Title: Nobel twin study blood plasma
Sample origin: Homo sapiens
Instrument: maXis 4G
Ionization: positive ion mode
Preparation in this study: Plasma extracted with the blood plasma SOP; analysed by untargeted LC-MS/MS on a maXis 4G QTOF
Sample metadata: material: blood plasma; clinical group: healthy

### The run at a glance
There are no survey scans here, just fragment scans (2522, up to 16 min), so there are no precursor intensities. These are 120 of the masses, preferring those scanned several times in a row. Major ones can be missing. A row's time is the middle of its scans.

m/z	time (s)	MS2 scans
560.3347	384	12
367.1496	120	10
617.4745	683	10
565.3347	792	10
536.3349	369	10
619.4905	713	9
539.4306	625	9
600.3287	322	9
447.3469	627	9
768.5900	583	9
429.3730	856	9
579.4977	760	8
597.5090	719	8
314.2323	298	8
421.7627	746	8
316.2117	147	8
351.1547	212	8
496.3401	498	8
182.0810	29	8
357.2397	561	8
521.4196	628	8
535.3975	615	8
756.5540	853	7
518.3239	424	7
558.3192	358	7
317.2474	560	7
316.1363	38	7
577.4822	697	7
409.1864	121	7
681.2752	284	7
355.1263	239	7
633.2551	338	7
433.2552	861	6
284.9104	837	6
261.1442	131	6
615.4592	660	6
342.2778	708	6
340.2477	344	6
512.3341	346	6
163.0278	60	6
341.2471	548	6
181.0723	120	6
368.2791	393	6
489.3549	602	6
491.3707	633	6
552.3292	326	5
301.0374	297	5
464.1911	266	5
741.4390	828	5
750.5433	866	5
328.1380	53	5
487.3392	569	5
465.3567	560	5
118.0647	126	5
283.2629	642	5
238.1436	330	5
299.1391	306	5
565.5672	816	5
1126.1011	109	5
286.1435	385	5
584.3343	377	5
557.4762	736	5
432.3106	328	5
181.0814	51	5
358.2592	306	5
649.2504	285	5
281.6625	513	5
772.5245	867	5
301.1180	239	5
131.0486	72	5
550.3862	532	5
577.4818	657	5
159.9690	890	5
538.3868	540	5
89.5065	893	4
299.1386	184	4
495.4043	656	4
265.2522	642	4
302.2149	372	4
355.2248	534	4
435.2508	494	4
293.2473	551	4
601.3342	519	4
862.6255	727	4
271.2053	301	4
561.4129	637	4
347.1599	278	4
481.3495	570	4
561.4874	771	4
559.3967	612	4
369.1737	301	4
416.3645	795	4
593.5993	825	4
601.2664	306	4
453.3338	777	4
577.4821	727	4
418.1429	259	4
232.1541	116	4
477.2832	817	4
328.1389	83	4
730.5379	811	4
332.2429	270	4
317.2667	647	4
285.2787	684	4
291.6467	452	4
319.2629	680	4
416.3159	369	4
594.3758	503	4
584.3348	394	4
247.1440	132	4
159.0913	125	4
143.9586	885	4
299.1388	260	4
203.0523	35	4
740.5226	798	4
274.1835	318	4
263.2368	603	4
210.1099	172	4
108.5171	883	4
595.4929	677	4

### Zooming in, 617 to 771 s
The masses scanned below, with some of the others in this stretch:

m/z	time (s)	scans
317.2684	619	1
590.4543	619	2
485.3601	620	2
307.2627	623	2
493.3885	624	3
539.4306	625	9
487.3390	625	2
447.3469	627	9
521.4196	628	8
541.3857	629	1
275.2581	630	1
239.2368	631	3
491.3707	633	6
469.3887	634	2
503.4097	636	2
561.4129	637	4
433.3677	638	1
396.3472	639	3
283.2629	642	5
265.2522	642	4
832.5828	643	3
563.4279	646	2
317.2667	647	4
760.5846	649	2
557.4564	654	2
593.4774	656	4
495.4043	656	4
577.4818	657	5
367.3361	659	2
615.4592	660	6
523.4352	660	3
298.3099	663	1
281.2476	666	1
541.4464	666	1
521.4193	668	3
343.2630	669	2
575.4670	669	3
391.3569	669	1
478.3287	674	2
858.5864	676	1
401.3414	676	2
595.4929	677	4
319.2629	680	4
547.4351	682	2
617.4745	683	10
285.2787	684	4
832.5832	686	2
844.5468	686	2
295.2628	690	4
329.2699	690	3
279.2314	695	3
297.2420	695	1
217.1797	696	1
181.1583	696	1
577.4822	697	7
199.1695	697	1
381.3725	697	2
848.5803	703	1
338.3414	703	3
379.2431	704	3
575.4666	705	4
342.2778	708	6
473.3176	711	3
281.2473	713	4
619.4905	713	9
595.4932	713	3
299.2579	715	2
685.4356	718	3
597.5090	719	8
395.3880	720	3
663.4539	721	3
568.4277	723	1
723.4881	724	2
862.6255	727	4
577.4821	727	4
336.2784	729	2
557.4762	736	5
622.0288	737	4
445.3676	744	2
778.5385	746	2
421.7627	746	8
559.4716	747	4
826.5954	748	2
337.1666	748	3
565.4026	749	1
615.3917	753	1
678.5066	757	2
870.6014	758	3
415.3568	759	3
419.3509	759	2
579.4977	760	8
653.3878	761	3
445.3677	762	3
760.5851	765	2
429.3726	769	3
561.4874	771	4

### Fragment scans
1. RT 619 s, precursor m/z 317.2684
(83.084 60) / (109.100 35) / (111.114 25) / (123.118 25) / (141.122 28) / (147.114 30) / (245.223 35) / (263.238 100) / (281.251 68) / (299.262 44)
Ion formula probably C18H37O4+. Some main peaks are unassigned, so the spectrum may be mixed.

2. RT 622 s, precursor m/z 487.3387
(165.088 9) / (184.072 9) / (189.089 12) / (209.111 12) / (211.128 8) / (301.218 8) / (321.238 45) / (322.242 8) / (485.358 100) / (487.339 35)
No confident match or formula.

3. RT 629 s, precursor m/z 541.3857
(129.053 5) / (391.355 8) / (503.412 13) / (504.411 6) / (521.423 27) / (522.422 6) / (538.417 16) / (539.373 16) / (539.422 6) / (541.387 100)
Ion formula probably C32H54NaO5+. This ion alone may not settle the call.

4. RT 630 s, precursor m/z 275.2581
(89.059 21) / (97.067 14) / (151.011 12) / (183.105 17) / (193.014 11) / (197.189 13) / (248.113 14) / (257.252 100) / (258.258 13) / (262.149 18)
Ion formula probably C16H35O3+. A better scan would help confirm this. Some main peaks are unassigned, so the spectrum may be mixed.

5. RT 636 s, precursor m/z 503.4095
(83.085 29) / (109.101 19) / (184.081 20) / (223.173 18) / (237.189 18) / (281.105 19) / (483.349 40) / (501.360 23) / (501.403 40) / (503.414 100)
By mass alone: 109.101 C8H13+, 83.085 C6H11+.

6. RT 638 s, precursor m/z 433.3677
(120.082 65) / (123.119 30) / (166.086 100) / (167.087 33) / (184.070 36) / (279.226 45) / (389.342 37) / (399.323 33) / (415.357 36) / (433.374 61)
Mass differences fit H2O to 415.357.

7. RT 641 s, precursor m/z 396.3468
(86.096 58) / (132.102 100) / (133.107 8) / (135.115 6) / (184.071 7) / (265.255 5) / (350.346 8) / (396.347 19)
Likely the lipid FA 18:1 amide of leucine (C24H45NO3, [M+H]+). A better scan would help confirm this. (p = 0.77).
Fragment ions:
86.096: C5H12N+
132.102: C6H14NO2+
396.347: C24H46NO3+ (precursor)

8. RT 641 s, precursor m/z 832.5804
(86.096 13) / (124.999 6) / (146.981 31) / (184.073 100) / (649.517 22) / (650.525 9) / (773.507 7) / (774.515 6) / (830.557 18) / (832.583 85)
Ion formula probably C46H84NNaO8P+. (p = 0.61). Likely class: Glycerophospholipids.
Fragment ions:
86.096: C5H12N+
146.981: C2H5NaO4P+
649.517: C43H69O4+
773.507: C43H75NaO8P+ (loss of C3H9N)
832.583: C46H84NNaO8P+ (precursor)

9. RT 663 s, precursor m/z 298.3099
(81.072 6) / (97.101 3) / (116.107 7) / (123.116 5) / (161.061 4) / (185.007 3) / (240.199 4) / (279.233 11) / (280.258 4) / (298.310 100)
Ion formula probably C19H40NO+.

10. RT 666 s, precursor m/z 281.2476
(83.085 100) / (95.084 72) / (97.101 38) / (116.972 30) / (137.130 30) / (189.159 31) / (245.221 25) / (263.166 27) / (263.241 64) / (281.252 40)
Ion formula C18H33O2+; adduct and structure open. Some main peaks are unassigned, so the spectrum may be mixed.

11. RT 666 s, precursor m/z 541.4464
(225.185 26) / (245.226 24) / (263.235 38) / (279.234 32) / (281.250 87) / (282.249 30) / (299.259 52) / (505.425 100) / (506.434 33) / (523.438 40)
Ion formula probably C32H61O6+. A better scan would help confirm this.

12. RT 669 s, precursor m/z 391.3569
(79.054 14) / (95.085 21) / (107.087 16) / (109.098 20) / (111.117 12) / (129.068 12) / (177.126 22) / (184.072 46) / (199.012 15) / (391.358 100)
By mass alone: 111.117 C8H15+, 95.085 C7H11+, 79.054 C6H7+.

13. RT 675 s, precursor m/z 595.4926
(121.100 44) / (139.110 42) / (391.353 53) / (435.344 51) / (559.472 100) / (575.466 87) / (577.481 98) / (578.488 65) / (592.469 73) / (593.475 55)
Ion formula probably C36H67O6+.

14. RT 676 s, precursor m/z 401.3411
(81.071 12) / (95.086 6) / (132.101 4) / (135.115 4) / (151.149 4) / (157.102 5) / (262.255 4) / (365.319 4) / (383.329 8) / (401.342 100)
C27H45O2+; most likely C27H44O2 as [M+H]+. No structure assigned.

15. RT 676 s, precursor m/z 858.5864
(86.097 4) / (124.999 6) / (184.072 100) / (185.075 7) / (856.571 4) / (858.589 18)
C46H85NO11P+; most likely C46H84NO11P as [M+H]+. No structure assigned. (p = 0.77). Likely class: Glycerophospholipids.
Fragment ions:
124.999: C2H6O4P+
184.072: C5H15NO4P+
858.589: C46H85NO11P+ (precursor)
Candidates for C46H84NO11P [M+H]+, with the chance of each:
CCC=CCC(C=CC1C2CC(OO2)C1CC=CCCCC(=O)OC(COCCCCCCCCCCCCCCCCCC)COP(=O)([O-])OCC[N+](C)(C)C)OO: 5%
CCCCCCCCCCCCCCCCCC(=O)OCC(COP(=O)([O-])OCC[N+](C)(C)C)OC(=O)CCCC=CCC1C(O)CC(=O)C1C=CC(O)CCCCC: 4%
something else: 91%

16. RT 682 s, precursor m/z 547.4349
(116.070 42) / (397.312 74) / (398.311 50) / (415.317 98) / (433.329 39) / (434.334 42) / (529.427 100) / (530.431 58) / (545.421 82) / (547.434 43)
Ion formula probably C34H59O5+.

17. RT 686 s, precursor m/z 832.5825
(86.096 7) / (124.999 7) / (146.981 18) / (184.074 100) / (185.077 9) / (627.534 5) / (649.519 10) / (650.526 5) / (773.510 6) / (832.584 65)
Ion formula probably C46H84NNaO8P+. (p = 0.61). Likely class: Glycerophospholipids.
Fragment ions:
86.096: C5H12N+
146.981: C2H5NaO4P+
627.534: C41H71O4+
649.519: C43H69O4+
832.584: C46H84NNaO8P+ (precursor)

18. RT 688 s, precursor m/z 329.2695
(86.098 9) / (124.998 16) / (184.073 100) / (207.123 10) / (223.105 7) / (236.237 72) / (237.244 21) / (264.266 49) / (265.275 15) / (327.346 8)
Not annotated.

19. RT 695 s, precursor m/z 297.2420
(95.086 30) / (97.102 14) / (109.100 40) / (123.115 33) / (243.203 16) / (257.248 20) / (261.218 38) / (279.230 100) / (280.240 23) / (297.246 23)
Ion formula C18H33O3+; adduct and structure open.

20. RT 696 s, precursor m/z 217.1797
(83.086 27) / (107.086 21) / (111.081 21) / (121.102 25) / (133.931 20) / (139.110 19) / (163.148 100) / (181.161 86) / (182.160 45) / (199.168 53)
Ion formula C12H25O3+; adduct and structure open. A better scan would help confirm this.

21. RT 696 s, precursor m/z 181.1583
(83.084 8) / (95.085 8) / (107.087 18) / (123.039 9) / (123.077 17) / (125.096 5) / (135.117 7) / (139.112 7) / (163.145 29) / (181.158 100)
C12H21O+; most likely C12H20O as [M+H]+. No structure assigned.

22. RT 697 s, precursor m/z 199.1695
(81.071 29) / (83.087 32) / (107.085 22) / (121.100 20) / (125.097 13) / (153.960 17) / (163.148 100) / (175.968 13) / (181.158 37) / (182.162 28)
[M+H]+ of C12H22O2; a weak lead is gamma-Dodecalactone, CCCCCCCCC1CCC(=O)O1 or something close to it.

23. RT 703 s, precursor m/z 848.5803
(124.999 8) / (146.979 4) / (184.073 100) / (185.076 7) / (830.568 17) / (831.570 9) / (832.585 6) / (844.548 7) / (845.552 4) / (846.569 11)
Likely the lipid PC 40:7;O (C48H82NO9P, [M+H]+). (p = 0.89).
Fragment ions:
124.999: C2H6O4P+
184.073: C5H15NO4P+
830.568: C48H81NO8P+ (loss of H2O)

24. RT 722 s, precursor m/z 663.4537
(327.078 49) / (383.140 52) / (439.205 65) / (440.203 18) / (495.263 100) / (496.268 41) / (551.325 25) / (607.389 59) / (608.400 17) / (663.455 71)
Likely Tris(2,4-di-tert-butylphenyl)phosphate, CC(C)(C)c1ccc(OP(=O)(Oc2ccc(C(C)(C)C)cc2C(C)(C)C)Oc2ccc(C(C)(C)C)cc2C(C)(C)C)c(C(C)(C)C)c1 or a close isomer (C42H63O4P, [M+H]+). (p = 0.73). Likely class: Organic phosphoric acids and derivatives.
Fragment ions:
327.078: C18H16O4P+
383.140: C22H24O4P+
495.263: C30H40O4P+ (loss of C12H24)
551.325: C34H48O4P+ (loss of C8H16)
607.389: C38H56O4P+ (loss of C4H8)
663.455: C42H64O4P+ (precursor)
Candidates for C42H63O4P [M+H]+, with the chance of each:
Tris(2,4-di-tert-butylphenyl)phosphate, CC(C)(C)c1ccc(OP(=O)(Oc2ccc(C(C)(C)C)cc2C(C)(C)C)Oc2ccc(C(C)(C)C)cc2C(C)(C)C)c(C(C)(C)C)c1: 43%
something else: 57%

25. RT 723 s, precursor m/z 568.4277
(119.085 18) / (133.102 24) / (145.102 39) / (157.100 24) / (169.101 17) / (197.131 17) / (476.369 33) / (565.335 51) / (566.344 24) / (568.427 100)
By mass alone: 169.101 C13H13+, 119.085 C9H11+.

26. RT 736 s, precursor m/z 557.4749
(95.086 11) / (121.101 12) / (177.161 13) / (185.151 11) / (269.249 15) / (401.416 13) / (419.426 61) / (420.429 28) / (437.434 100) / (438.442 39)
By mass alone: 121.101 C9H13+, 95.086 C7H11+.

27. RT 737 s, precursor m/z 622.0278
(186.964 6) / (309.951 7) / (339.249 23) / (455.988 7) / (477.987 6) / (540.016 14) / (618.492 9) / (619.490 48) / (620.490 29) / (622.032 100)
Not annotated.

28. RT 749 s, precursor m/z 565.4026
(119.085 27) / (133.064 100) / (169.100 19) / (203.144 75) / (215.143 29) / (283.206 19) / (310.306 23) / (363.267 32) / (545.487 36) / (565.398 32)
Likely Canthaxanthin (Euglenanone), CC(C=CC=C(C)C=CC1=C(C)C(=O)CCC1(C)C)=CC=CC=C(C)C=CC=C(C)C=CC1=C(C)C(=O)CCC1(C)C or a close isomer (C40H52O2, [M+H]+).

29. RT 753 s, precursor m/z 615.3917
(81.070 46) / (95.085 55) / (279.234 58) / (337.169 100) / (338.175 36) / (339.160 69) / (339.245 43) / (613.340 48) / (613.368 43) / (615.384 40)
By mass alone: 95.085 C7H11+, 81.070 C6H9+.

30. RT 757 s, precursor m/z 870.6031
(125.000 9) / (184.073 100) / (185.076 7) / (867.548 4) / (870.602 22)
Ion formula probably C51H85NO8P+. (p = 0.89). Likely class: Glycerophospholipids.
Fragment ions:
125.000: C2H6O4P+
184.073: C5H15NO4P+
870.602: C51H85NO8P+ (precursor)

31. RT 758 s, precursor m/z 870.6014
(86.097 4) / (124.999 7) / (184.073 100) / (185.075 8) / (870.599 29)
Ion formula probably C51H85NO8P+.
Fragment ions:
124.999: C2H6O4P+
184.073: C5H15NO4P+
870.599: C51H85NO8P+ (precursor)

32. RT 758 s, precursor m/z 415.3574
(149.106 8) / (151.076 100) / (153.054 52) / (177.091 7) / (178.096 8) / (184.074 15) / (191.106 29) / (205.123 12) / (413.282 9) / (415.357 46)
Ion formula probably C28H47O2+. A better scan would help confirm this.

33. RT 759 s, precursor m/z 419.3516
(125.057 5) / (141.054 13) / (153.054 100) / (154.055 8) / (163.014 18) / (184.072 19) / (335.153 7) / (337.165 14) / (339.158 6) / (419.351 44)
Ion formula probably C27H47O3+. (p = 0.57). Likely class: Prenol lipids.
Fragment ions:
141.054: C7H9O3+
153.054: C8H9O3+
419.351: C27H47O3+ (precursor)

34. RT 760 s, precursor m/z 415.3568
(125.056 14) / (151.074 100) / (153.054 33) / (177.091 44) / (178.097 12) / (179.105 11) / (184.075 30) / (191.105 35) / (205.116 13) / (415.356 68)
Ion formula probably C28H47O2+.

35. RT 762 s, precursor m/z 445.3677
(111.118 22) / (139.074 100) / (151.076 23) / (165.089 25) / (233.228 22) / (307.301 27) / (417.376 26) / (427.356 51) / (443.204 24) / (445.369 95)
Mass differences fit H2O to 427.356.

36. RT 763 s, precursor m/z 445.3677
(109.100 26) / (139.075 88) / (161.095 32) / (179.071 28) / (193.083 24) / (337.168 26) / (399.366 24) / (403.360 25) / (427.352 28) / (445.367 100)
Ion formula probably C29H49O3+.

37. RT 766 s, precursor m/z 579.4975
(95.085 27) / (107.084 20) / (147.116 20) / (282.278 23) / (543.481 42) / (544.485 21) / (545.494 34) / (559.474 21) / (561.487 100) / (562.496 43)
Ion formula C36H67O5+; adduct and structure open.

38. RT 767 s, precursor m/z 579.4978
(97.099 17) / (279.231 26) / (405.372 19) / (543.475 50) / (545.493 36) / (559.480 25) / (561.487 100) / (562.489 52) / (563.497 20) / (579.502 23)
C36H67O5+; most likely C36H66O5 as [M+H]+. No structure assigned. (p = 0.77).
Fragment ions:
279.231: C18H31O2+
405.372: C27H49O2+ (loss of C9H18O3)
543.475: C36H63O3+ (loss of 2 H2O)
561.487: C36H65O4+ (loss of H2O)
579.502: C36H67O5+ (precursor)

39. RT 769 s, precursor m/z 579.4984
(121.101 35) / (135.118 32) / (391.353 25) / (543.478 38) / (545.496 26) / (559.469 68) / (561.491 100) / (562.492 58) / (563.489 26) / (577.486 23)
Ion formula probably C36H67O5+.

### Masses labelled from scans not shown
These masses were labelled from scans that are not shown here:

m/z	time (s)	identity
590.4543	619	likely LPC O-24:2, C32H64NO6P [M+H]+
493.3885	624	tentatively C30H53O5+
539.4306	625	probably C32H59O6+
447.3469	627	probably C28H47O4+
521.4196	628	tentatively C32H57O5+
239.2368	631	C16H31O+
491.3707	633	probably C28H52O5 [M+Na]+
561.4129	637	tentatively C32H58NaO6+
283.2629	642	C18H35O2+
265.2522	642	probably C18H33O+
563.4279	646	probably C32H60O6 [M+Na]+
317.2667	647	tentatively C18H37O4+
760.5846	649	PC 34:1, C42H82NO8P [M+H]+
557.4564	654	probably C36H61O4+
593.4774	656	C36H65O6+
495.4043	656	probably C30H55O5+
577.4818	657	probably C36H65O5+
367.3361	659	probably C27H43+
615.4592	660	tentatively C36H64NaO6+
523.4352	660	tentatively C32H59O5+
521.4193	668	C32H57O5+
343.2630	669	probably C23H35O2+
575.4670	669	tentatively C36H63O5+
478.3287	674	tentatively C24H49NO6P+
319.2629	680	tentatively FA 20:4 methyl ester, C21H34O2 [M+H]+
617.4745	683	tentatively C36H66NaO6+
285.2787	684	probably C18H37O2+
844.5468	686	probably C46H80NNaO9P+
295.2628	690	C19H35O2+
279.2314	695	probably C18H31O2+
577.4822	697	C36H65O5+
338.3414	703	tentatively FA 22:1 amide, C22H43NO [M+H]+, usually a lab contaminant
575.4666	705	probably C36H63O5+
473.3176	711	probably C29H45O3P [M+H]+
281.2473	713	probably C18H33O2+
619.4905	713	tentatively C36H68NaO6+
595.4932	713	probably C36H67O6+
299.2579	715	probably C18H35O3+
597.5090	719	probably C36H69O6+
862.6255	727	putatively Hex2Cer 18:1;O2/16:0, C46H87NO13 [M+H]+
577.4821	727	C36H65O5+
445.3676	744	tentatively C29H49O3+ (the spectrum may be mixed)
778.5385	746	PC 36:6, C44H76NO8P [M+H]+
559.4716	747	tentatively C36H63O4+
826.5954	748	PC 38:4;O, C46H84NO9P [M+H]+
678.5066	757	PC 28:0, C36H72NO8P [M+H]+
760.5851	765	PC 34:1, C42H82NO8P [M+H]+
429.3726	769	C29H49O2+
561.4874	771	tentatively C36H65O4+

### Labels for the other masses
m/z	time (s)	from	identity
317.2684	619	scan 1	tentatively C18H37O4+ (the spectrum may be mixed)
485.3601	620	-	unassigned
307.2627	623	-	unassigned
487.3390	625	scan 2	unassigned
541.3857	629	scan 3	tentatively C32H54NaO5+
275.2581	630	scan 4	tentatively C16H35O3+ (the spectrum may be mixed)
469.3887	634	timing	probably [M+H]+ of the molecule that gives 491.3707 (C28H52O5)
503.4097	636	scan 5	unassigned
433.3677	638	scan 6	unassigned
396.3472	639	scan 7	likely FA 18:1 amide of leucine, C24H45NO3 [M+H]+
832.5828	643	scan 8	tentatively C46H84NNaO8P+
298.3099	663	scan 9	tentatively C19H40NO+
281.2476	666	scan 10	probably C18H33O2+ (the spectrum may be mixed)
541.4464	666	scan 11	tentatively C32H61O6+
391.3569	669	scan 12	unassigned
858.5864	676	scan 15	probably C46H84NO11P [M+H]+
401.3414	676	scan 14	probably C27H44O2 [M+H]+
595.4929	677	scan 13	tentatively C36H67O6+
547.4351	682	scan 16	tentatively C34H59O5+
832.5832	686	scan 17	tentatively C46H84NNaO8P+
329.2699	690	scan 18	unassigned
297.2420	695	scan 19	probably C18H33O3+
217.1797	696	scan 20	probably C12H25O3+
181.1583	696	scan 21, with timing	probably [M+H-H2O]+ of the molecule that gives 199.1695 (tentatively gamma-Dodecalactone or an isomer)
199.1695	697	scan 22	tentatively gamma-Dodecalactone or an isomer, C12H22O2 [M+H]+
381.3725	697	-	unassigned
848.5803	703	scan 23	likely PC 40:7;O, C48H82NO9P [M+H]+
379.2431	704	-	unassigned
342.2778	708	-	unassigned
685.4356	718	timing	probably [M+Na]+ of the molecule that gives 663.4539 (likely Tris(2,4-di-tert-butylphenyl)phosphate or an isomer), usually a lab contaminant
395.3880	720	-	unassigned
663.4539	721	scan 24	likely Tris(2,4-di-tert-butylphenyl)phosphate or an isomer, C42H63O4P [M+H]+, usually a lab contaminant
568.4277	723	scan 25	unassigned
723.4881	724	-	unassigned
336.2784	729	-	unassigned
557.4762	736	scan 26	unassigned
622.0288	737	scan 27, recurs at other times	unassigned (perhaps background, or a peak's tail)
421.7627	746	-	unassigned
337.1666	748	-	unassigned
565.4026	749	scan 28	likely Canthaxanthin (Euglenanone) or an isomer, C40H52O2 [M+H]+
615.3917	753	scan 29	unassigned
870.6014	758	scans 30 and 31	tentatively C51H85NO8P+
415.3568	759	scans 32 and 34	tentatively C28H47O2+
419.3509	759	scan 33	tentatively C27H47O3+
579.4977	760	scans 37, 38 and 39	probably C36H66O5 [M+H]+
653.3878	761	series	likely an ethoxylated polymer, in a series with steps of C2H4O
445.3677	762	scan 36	tentatively C29H49O3+

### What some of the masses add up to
- At 633 s, 2 masses probably come from one molecule, C28H52O5: 491.3707 [M+Na]+ and 469.3887 [M+H]+.
- At 697 s, 2 masses probably come from one molecule, tentatively gamma-Dodecalactone or an isomer (C12H22O2): 199.1695 [M+H]+ and 181.1583 [M+H-H2O]+.
- At 721 s, 2 masses probably come from one molecule, likely Tris(2,4-di-tert-butylphenyl)phosphate or an isomer (C42H63O4P), usually a lab contaminant: 663.4539 [M+H]+ and 685.4356 [M+Na]+.